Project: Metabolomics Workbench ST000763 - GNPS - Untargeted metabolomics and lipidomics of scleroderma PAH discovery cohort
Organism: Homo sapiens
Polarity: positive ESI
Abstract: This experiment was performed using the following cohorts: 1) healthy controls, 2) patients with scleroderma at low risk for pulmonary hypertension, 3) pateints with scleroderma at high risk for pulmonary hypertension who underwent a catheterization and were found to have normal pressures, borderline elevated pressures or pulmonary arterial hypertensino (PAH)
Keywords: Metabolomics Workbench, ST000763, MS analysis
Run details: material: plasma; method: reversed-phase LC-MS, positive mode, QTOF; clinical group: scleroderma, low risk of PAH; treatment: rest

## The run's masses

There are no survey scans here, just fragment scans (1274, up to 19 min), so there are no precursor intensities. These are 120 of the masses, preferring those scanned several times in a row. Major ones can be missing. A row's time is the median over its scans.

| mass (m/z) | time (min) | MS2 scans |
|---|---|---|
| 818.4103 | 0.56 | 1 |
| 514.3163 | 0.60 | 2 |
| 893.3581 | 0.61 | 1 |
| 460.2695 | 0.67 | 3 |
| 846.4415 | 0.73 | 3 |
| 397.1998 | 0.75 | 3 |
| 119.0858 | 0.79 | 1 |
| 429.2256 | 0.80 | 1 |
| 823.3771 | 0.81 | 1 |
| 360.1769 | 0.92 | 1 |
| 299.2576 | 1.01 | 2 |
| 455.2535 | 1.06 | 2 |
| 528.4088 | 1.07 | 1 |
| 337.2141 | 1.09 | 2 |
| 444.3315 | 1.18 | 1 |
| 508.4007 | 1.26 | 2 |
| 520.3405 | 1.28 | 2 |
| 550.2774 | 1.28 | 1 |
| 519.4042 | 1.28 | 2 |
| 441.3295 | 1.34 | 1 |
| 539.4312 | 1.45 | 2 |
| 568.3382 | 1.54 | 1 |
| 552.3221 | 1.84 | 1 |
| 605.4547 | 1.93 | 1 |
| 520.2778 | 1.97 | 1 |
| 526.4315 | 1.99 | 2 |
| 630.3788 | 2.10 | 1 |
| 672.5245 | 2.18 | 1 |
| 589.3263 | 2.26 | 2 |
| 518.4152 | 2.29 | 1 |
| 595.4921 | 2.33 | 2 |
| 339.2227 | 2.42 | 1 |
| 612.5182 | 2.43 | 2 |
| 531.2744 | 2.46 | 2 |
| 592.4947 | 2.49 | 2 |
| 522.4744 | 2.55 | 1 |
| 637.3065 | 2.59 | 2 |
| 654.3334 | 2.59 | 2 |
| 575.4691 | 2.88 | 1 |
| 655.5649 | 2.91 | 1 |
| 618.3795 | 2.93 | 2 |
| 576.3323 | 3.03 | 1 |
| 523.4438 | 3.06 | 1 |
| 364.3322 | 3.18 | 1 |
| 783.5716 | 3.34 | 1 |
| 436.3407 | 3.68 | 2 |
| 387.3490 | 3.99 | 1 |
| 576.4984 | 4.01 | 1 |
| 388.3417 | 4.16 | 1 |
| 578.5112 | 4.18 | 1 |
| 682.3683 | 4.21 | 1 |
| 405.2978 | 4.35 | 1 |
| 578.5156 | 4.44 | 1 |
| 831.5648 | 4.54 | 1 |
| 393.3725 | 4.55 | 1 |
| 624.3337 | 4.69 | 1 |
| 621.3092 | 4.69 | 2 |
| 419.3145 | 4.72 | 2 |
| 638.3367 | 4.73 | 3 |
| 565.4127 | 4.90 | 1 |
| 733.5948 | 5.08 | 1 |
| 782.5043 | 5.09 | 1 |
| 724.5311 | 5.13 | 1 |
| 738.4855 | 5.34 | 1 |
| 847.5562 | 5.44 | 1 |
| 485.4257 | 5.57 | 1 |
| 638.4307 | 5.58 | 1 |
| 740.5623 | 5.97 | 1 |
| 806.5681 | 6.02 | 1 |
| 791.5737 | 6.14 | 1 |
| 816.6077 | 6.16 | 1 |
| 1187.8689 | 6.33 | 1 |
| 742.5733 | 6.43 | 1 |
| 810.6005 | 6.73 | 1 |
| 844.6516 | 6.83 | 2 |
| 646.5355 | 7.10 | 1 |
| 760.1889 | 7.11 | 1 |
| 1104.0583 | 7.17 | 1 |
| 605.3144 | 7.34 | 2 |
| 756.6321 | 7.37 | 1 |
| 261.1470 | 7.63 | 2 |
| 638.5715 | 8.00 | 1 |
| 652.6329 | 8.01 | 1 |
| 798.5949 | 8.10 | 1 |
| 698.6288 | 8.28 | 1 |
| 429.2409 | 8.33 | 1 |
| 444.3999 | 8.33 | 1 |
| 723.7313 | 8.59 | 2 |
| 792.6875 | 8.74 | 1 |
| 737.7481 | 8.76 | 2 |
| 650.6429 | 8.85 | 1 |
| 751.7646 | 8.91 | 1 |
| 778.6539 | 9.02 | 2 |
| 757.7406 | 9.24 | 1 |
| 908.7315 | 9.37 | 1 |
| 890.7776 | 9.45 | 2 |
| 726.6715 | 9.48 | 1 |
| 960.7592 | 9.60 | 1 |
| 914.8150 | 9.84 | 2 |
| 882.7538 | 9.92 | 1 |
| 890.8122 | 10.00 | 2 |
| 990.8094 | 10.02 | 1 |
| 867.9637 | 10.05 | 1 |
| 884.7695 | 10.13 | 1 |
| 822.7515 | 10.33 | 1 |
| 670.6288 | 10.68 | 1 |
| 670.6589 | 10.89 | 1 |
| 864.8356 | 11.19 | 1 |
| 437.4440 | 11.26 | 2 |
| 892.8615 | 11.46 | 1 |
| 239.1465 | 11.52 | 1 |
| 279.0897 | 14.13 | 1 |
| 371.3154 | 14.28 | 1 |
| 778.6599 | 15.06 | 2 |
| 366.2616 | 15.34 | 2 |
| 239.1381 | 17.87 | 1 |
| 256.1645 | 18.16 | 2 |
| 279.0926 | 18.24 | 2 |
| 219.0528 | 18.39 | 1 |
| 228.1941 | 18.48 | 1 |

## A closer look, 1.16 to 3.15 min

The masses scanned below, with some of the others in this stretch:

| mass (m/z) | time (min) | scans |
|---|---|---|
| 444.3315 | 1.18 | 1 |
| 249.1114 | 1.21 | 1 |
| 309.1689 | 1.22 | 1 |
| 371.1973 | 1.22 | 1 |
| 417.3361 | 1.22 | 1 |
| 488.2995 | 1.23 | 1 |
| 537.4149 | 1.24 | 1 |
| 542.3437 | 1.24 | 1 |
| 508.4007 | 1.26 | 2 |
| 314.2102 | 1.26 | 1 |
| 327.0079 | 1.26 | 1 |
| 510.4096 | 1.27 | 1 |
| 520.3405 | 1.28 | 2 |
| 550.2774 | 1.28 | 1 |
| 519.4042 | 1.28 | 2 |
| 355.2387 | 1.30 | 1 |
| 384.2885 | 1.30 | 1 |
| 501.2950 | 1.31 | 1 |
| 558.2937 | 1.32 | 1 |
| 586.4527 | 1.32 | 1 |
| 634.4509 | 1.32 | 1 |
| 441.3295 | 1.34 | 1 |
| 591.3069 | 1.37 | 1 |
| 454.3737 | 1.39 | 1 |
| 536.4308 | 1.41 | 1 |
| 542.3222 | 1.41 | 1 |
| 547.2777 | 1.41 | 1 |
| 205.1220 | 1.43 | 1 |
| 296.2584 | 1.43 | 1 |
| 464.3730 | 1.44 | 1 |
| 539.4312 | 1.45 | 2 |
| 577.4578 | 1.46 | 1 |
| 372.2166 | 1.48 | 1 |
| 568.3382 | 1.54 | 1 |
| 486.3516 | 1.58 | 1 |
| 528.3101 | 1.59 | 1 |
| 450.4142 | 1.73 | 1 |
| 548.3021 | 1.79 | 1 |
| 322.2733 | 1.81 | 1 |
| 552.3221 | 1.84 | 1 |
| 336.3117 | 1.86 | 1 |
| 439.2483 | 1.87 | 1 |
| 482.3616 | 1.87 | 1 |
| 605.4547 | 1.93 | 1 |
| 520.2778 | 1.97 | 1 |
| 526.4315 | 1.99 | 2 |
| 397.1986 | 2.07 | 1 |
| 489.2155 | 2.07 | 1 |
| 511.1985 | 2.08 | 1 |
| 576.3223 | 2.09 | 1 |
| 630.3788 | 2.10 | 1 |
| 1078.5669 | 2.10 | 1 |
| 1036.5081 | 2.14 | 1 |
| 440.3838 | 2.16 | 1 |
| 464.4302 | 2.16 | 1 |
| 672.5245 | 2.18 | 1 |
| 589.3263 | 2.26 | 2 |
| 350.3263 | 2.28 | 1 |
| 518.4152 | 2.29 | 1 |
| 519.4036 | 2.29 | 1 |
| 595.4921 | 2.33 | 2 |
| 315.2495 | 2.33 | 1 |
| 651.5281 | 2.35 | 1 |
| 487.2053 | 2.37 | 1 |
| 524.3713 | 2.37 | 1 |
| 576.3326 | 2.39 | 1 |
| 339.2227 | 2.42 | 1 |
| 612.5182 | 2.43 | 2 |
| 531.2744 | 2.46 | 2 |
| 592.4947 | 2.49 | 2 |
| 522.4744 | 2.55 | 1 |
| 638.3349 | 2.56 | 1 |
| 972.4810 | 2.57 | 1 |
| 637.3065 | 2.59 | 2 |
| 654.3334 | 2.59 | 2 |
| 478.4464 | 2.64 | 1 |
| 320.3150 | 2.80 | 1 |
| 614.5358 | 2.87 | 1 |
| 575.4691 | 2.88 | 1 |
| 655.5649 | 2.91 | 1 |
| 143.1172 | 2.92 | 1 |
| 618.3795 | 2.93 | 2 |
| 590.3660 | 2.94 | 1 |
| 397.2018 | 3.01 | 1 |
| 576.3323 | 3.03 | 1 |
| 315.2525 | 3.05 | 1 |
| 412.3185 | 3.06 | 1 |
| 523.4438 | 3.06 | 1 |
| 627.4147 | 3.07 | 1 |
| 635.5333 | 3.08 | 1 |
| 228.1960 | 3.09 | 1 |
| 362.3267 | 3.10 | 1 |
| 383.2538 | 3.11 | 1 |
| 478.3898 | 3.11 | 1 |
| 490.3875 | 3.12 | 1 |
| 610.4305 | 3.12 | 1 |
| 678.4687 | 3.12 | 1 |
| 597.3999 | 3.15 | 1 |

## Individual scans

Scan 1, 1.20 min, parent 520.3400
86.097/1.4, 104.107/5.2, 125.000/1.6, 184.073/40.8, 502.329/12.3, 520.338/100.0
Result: Level 3: LPC 18:2 | C26H50NO7P | [M+H]+.
Annotated peaks:
520.338 precursor
502.329 C26H49NO6P+ loss of H2O
184.073 C5H15NO4P+
104.107 C5H14NO+

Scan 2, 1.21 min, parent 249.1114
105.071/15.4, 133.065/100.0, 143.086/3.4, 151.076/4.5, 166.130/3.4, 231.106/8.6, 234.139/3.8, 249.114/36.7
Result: The ion is C14H17O4+. (p = 1.00).
Annotated peaks:
249.114 precursor
151.076 C9H11O2+ loss of C5H6O2
133.065 C9H9O+
105.071 C8H9+

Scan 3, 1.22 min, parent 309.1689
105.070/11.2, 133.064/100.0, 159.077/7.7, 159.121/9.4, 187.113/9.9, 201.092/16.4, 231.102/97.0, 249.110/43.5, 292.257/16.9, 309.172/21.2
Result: Ion formula probably C17H25O5+. A better scan would help confirm this.

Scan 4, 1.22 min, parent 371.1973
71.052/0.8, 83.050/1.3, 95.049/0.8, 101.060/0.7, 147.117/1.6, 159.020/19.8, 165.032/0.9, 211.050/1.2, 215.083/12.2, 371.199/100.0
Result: Reads as metal adduct ion. (p = 0.51)

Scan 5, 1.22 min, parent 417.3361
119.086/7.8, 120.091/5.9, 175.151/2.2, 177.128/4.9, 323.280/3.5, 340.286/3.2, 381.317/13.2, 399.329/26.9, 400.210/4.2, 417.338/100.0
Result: Ion C27H45O3+, likely [M+H]+ of C27H44O3; structure open. (p = 0.80). Class: Steroids and steroid derivatives.
Candidates for C27H44O3 [M+H]+, with the chance of each:
Tacalcitol, C=C1C(=CC=C2CCCC3(C)C2CCC3C(C)CCC(O)C(C)C)CC(O)CC1O, p=0.27
Secalciferol, C=C1CCC(O)CC1=CC=C1CCCC2(C)C1CCC2C(C)CCC(O)C(C)(C)O, p=0.10
other, p=0.63
Annotated peaks:
417.338 precursor
399.329 C27H43O2+ loss of H2O
381.317 C27H41O+ loss of 2 H2O
177.128 C12H17O+
119.086 C9H11+

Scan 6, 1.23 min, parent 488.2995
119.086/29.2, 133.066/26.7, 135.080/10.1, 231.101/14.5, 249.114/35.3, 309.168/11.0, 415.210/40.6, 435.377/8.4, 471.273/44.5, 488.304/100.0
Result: Ion formula probably C28H42NO6+. (p = 0.89).
Annotated peaks:
488.304 precursor
471.273 C28H39O6+ loss of NH3
415.210 C24H31O6+ loss of C4H11N
249.114 C14H17O4+
231.101 C14H15O3+
135.080 C9H11O+
133.066 C9H9O+
119.086 C9H11+

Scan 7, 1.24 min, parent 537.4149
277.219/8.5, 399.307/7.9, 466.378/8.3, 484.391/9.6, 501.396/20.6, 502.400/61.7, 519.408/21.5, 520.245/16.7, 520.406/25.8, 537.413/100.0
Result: Precursor loses H2O to 519.408, 2 H2O to 501.396.

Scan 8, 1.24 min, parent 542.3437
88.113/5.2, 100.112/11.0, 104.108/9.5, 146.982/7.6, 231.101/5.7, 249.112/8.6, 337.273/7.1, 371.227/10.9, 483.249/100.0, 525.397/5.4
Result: Low-mass fragments fit 104.108 C5H14NO+, 100.112 C6H14N+, 88.113 C5H14N+.

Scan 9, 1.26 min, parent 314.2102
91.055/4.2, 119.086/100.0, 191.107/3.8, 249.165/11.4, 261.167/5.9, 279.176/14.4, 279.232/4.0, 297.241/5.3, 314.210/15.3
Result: Ion C20H28NO2+, likely [M+NH4]+ of C20H24O2; structure open. (p = 0.79).
Annotated peaks:
314.210 precursor
279.176 C20H23O+ loss of H2O + NH3
249.165 C19H21+
119.086 C9H11+
91.055 C7H7+

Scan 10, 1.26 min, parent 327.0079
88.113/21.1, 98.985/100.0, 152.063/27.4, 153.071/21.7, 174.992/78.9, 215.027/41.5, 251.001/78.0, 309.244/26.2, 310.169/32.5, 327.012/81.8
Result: The ion is C9H19Cl3O4P+. A better scan would help confirm this.

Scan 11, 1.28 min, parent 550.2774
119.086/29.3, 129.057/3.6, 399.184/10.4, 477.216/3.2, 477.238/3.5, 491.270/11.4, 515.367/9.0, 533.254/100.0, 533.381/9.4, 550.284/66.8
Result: Ion formula probably C32H40NO7+. (p = 0.58).
Annotated peaks:
550.284 precursor
533.254 C32H37O7+ loss of NH3
491.270 C30H37NO5+•
119.086 C9H11+

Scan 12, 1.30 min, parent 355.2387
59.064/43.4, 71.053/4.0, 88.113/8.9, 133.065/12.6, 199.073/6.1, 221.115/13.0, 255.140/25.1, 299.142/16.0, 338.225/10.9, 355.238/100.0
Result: Ion formula probably C22H31N2O2+. Another ion of the same compound would help confirm this.

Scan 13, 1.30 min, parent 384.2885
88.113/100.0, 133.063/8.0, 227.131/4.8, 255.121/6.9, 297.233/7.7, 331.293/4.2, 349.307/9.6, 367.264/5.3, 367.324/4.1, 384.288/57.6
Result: Low-mass fragments fit 88.113 C5H14N+. Tentative formulas, best first: C25H38NO2+, score 0.23.

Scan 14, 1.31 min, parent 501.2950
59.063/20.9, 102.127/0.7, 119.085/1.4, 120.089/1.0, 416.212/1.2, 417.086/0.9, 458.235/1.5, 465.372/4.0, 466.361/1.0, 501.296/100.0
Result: Ion formula probably C28H41N2O6+. Another ion of the same compound would help confirm this.

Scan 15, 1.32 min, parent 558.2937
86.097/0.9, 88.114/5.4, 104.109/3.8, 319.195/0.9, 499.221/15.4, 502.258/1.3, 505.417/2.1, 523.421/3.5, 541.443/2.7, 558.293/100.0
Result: Appears at about the same time as scan 1, and together they fit one molecule, C26H50NO7P, as [M+H]+ there and [M+K]+ here. The ion is then C26H50KNO7P+.

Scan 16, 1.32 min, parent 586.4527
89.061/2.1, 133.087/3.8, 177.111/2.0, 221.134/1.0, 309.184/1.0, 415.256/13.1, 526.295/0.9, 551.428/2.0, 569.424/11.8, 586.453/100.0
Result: [M+NH4]+ of C29H60O10; a weak lead is CCCCCCCCCCCOCCOCCOCCOCCOCCOCCOCCOCCOCCO or something close to it. (p = 0.50).
Candidates for C29H60O10 [M+NH4]+, with the chance of each:
CCCCCCCCCCCOCCOCCOCCOCCOCCOCCOCCOCCOCCO, p=0.24
CCCCCCCCCC(C)OCCOCCOCCOCCOCCOCCOCCOCCOCCO (in silico), p=0.05
other, p=0.71
Annotated peaks:
586.453 precursor
569.424 C29H61O10+ loss of NH3
415.256 C18H39O10+
221.134 C17H17+
133.087 C6H13O3+
89.061 C4H9O2+

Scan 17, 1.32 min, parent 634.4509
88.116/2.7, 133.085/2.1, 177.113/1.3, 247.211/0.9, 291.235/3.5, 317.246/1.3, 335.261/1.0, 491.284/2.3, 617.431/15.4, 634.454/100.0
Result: [M+NH4]+ of C33H60O10; best candidate, uncertain: Nonoxynol-9, CCCCCCCCCc1ccc(OCCOCCOCCOCCOCCOCCOCCOCCOCCO)cc1. A better scan would help confirm this. (p = 0.69).
Candidates for C33H60O10 [M+NH4]+, with the chance of each:
Nonoxynol-9, CCCCCCCCCc1ccc(OCCOCCOCCOCCOCCOCCOCCOCCOCCO)cc1, p=0.69
CCC(C)CCC(CC)c1ccc(OCCOCCOCCOCCOCCOCCOCCOCCOCCO)cc1, p=0.06
CCC(C)CC(C)(CC)c1ccc(OCCOCCOCCOCCOCCOCCOCCOCCOCCO)cc1, p=0.04
CCCCCCC(C)(C)c1ccc(OCCOCCOCCOCCOCCOCCOCCOCCOCCO)cc1, p=0.03
other, p=0.18
Annotated peaks:
634.454 precursor
617.431 C33H61O10+ loss of NH3
491.284 C24H43O10+
177.113 C8H17O4+
133.085 C6H13O3+

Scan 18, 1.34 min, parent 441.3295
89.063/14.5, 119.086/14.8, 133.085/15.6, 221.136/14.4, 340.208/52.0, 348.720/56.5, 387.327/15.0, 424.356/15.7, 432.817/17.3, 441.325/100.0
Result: Low-mass fragments fit 119.086 C9H11+.

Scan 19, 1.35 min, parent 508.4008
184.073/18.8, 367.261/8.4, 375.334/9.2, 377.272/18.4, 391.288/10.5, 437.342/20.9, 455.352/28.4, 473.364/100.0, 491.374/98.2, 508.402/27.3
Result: Ion C30H54NO5+, likely [M+NH4]+ of C30H50O5; structure open. (p = 0.94).
Annotated peaks:
508.402 precursor
491.374 C30H51O5+ loss of NH3
473.364 C30H49O4+ loss of H2O + NH3
455.352 C30H47O3+ loss of 2 H2O + NH3
437.342 C30H45O2+

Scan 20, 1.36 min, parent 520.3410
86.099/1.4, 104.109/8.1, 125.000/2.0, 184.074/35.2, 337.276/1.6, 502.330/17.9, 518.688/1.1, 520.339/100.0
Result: Fragments are those of a lysophosphatidylcholine. Mass fits LPC 18:2, C26H50NO7P, as [M+H]+.
Annotated peaks:
520.339 precursor
502.330 C26H49NO6P+ loss of H2O
337.276 C21H37O3+
184.074 C5H15NO4P+
125.000 C2H6O4P+

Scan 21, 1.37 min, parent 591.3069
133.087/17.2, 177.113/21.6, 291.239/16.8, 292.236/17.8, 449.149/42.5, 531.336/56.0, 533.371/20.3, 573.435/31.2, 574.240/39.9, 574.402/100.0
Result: Low-mass fragments fit 133.087 C6H13O3+. Often a marker: 133.087 (polyethylene glycol unit); isomers are possible.

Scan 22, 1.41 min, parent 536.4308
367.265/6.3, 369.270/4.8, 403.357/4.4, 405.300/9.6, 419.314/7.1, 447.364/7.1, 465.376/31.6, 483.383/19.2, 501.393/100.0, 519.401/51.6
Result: Ion C32H58NO5+, likely [M+NH4]+ of C32H54O5; structure open. (p = 0.76).
Annotated peaks:
501.393 C32H53O4+ loss of H2O + NH3
483.383 C32H51O3+ loss of 2 H2O + NH3
465.376 C32H49O2+
447.364 C32H47O+
419.314 C26H43O4+
405.300 C25H41O4+
403.357 C27H47O2+

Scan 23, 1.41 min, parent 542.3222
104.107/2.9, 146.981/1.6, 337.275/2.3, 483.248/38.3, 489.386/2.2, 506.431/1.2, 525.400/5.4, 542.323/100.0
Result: Ion C26H50NNaO7P+, likely [M+Na]+ of C26H50NO7P; structure open. (p = 0.94). Class: Glycerophospholipids.
Annotated peaks:
542.323 precursor
483.248 C23H41NaO7P+ loss of C3H9N
337.275 C21H37O3+
146.981 C2H5NaO4P+
104.107 C5H14NO+

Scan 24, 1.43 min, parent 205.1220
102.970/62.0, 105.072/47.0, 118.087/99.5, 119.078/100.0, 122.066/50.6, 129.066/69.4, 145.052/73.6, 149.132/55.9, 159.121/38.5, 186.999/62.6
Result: Ion formula probably C13H17O2+. The call may need more than this one scan.

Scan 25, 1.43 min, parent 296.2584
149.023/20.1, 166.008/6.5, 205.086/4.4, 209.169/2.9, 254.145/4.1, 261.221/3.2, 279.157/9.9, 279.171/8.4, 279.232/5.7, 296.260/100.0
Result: Ion formula probably C18H34NO2+. A better scan would help confirm this.

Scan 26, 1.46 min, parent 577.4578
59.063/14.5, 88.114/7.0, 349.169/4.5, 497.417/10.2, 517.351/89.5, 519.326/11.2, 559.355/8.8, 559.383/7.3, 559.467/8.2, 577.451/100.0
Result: Ion formula probably C34H61N2O5+. Another ion of the same compound would help confirm this.

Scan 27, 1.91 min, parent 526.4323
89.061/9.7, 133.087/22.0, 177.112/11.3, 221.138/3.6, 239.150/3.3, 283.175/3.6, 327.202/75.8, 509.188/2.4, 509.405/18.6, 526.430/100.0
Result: Ion C27H60NO8+, likely [M+NH4]+ of C27H56O8; structure open. (p = 0.92). Class: Organooxygen compounds.
Annotated peaks:
526.430 precursor
509.405 C27H57O8+ loss of NH3
327.202 C14H31O8+
283.175 C12H27O7+
239.150 C10H23O6+

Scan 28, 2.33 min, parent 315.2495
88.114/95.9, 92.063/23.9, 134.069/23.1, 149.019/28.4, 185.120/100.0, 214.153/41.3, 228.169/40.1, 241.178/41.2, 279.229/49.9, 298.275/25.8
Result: Precursor loses 2 H2O to 279.229.

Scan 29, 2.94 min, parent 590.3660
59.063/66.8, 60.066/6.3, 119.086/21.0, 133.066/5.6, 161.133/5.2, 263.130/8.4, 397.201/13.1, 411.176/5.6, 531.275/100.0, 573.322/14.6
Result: Low-mass fragments fit 161.133 C12H17+, 119.086 C9H11+.

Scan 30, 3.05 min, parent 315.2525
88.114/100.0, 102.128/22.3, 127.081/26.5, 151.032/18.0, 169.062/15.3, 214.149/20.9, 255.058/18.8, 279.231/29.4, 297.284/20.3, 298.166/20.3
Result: Ion formula probably C18H35O4+. The call may need more than this one scan.

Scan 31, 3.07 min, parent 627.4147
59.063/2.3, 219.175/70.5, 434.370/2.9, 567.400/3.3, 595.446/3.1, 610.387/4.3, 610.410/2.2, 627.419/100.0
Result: Tentative formulas, best first: C32H59N4O6S+, score 0.10.

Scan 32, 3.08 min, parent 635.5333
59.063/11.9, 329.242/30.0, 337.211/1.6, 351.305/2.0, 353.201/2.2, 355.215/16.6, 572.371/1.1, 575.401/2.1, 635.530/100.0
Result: Ion formula probably C38H71N2O5+. Another ion of the same compound would help confirm this. (p = 0.86).
Annotated peaks:
635.530 precursor
337.211 C18H29N2O4+
329.242 C17H33N2O4+

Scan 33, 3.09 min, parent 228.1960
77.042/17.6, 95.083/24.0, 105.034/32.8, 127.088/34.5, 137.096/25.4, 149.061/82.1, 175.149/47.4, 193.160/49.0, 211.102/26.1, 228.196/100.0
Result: The ion is C13H26NO2+. A better scan would help confirm this. Much of the strong signal is not assigned to this ion.

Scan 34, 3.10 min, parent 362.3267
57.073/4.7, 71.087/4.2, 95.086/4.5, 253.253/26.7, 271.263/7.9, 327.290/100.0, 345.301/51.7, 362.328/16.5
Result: Probably MG 17:0, C20H40O4, as [M+NH4]+. (p = 0.83).
Annotated peaks:
362.328 precursor
345.301 C20H41O4+ loss of NH3
327.290 C20H39O3+ loss of H2O + NH3
271.263 C17H35O2+ loss of C3H9NO2
253.253 C17H33O+
95.086 C7H11+

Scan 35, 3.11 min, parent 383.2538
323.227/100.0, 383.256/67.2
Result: Appears at about the same time as scan 34, and the two masses fit one molecule, C20H40O4, as [M+NH4]+ there and [M+K]+ here. That would make the ion C20H40KO4+.

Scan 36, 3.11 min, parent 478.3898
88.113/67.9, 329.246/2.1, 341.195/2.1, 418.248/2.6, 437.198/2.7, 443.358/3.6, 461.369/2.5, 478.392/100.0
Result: Ion formula probably C29H52NO4+. A better scan would help confirm this. (p = 0.86).
Annotated peaks:
478.392 precursor
88.113 C5H14N+

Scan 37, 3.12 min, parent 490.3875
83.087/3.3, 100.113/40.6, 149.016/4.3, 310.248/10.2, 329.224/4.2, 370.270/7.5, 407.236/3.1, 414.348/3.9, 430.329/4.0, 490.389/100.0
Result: Ion formula probably C30H52NO4+. (p = 0.81).
Annotated peaks:
490.389 precursor
100.113 C6H14N+
83.087 C6H11+

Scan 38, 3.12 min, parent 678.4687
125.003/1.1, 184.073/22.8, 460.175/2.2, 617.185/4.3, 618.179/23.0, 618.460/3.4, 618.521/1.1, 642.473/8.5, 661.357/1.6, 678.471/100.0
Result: Ion formula probably C35H69NO9P+.

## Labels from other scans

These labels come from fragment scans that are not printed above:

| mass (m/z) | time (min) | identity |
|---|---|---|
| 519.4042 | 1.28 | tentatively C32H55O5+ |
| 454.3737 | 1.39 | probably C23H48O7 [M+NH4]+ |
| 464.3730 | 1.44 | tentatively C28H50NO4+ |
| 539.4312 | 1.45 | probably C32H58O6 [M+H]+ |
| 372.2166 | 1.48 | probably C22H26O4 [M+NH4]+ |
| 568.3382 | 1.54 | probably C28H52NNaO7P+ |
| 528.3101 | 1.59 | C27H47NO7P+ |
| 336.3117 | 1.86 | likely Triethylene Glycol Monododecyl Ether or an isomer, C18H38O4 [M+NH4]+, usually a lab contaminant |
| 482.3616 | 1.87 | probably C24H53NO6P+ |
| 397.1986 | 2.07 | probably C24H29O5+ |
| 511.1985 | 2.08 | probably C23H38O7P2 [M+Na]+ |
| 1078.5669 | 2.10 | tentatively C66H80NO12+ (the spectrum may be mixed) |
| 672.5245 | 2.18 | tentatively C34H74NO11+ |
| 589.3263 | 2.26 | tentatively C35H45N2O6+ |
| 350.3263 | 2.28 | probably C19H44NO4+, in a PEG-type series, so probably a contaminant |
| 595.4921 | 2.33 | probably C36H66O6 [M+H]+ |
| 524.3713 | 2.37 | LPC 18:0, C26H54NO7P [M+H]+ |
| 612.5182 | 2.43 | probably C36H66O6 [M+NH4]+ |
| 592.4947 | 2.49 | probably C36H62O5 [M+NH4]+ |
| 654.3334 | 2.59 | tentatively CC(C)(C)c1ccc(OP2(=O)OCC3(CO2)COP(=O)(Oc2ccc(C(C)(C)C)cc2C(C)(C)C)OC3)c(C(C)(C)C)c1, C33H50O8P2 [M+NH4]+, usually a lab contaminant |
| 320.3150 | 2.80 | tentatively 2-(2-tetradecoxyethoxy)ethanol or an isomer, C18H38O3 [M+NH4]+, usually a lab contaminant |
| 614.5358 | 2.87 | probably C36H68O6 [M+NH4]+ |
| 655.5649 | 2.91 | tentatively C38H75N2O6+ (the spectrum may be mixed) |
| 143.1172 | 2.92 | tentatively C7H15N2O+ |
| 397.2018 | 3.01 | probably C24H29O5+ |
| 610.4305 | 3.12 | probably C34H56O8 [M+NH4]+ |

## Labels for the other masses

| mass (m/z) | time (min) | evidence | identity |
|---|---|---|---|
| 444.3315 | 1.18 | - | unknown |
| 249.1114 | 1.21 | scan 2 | C14H17O4+ |
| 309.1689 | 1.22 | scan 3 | tentatively C17H25O5+ |
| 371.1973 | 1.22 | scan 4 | probably a metal adduct ion |
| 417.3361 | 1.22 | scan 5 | probably C27H44O3 [M+H]+ |
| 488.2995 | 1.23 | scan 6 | tentatively C28H42NO6+ |
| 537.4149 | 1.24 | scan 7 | unknown |
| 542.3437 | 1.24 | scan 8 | unknown |
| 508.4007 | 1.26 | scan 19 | probably C30H50O5 [M+NH4]+ |
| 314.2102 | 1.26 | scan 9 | probably C20H24O2 [M+NH4]+ |
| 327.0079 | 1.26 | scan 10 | probably C9H19Cl3O4P+ |
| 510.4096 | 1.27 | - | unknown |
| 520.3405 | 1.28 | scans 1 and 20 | LPC 18:2, C26H50NO7P [M+H]+ |
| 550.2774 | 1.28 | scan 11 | tentatively C32H40NO7+ |
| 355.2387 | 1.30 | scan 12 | tentatively C22H31N2O2+ |
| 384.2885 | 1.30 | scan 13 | unknown |
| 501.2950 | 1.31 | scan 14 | tentatively C28H41N2O6+ |
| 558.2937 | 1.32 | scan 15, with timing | probably [M+K]+ of the molecule that gives 520.3405 (LPC 18:2) |
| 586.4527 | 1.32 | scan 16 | tentatively CCCCCCCCCCCOCCOCCOCCOCCOCCOCCOCCOCCOCCO or an isomer, C29H60O10 [M+NH4]+, usually a lab contaminant |
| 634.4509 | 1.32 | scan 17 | tentatively Nonoxynol-9, C33H60O10 [M+NH4]+, usually a lab contaminant |
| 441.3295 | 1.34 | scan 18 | unknown |
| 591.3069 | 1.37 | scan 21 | unknown |
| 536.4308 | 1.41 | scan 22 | probably C32H54O5 [M+NH4]+ |
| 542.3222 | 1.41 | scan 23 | probably C26H50NO7P [M+Na]+ |
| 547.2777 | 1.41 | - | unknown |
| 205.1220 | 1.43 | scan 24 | tentatively C13H17O2+ |
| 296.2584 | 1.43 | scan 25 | tentatively C18H34NO2+ |
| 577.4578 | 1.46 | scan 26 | tentatively C34H61N2O5+ |
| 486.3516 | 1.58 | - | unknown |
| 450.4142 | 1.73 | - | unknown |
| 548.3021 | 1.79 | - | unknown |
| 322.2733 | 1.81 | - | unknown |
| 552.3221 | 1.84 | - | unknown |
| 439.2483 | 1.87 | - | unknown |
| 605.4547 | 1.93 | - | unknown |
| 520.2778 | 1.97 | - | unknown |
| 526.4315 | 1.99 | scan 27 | probably C27H56O8 [M+NH4]+, in a PEG-type series, so probably a contaminant |
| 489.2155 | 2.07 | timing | probably [M+H]+ of the molecule that gives 511.1985 (C23H38O7P2) |
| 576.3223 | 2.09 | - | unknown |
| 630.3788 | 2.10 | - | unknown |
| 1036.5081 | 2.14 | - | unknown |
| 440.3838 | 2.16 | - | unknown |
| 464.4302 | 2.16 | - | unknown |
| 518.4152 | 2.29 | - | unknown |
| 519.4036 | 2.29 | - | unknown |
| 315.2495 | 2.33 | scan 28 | unknown |
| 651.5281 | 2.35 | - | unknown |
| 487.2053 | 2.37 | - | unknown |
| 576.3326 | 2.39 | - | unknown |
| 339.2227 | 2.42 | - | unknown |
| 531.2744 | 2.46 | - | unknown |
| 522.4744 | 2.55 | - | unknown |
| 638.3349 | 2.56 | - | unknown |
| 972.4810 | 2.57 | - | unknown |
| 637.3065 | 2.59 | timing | probably [M+H]+ of the molecule that gives 654.3334 (C33H50O8P2), usually a lab contaminant |
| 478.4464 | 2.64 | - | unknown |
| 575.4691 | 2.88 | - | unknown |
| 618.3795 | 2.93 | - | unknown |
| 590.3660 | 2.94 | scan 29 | unknown |
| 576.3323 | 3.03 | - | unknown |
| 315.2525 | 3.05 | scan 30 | tentatively C18H35O4+ |
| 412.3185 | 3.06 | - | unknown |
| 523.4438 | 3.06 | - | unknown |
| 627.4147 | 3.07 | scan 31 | unknown |
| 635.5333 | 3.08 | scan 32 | tentatively C38H71N2O5+ |
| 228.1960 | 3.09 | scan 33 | probably C13H26NO2+ (the spectrum may be mixed) |
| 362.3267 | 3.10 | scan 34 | likely MG 17:0, C20H40O4 [M+NH4]+ |
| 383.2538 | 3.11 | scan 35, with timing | probably [M+K]+ of the molecule that gives 362.3267 (likely MG 17:0) |
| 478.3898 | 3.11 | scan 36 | tentatively C29H52NO4+ |
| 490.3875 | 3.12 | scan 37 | tentatively C30H52NO4+ |
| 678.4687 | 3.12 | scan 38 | tentatively C35H69NO9P+ |
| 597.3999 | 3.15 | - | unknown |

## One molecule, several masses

- At 1.28 min, 2 masses probably come from one molecule, LPC 18:2 (C26H50NO7P): 520.3405 [M+H]+ and 558.2937 [M+K]+.
- At 2.08 min, 2 masses probably come from one molecule, C23H38O7P2: 511.1985 [M+Na]+ and 489.2155 [M+H]+.
- At 2.59 min, 2 masses probably come from one molecule, tentatively CC(C)(C)c1ccc(OP2(=O)OCC3(CO2)COP(=O)(Oc2ccc(C(C)(C)C)cc2C(C)(C)C)OC3)c(C(C)(C)C)c1 (C33H50O8P2), usually a lab contaminant: 654.3334 [M+NH4]+ and 637.3065 [M+H]+.
- At 3.10 min, 2 masses probably come from one molecule, likely MG 17:0 (C20H40O4): 362.3267 [M+NH4]+ and 383.2538 [M+K]+.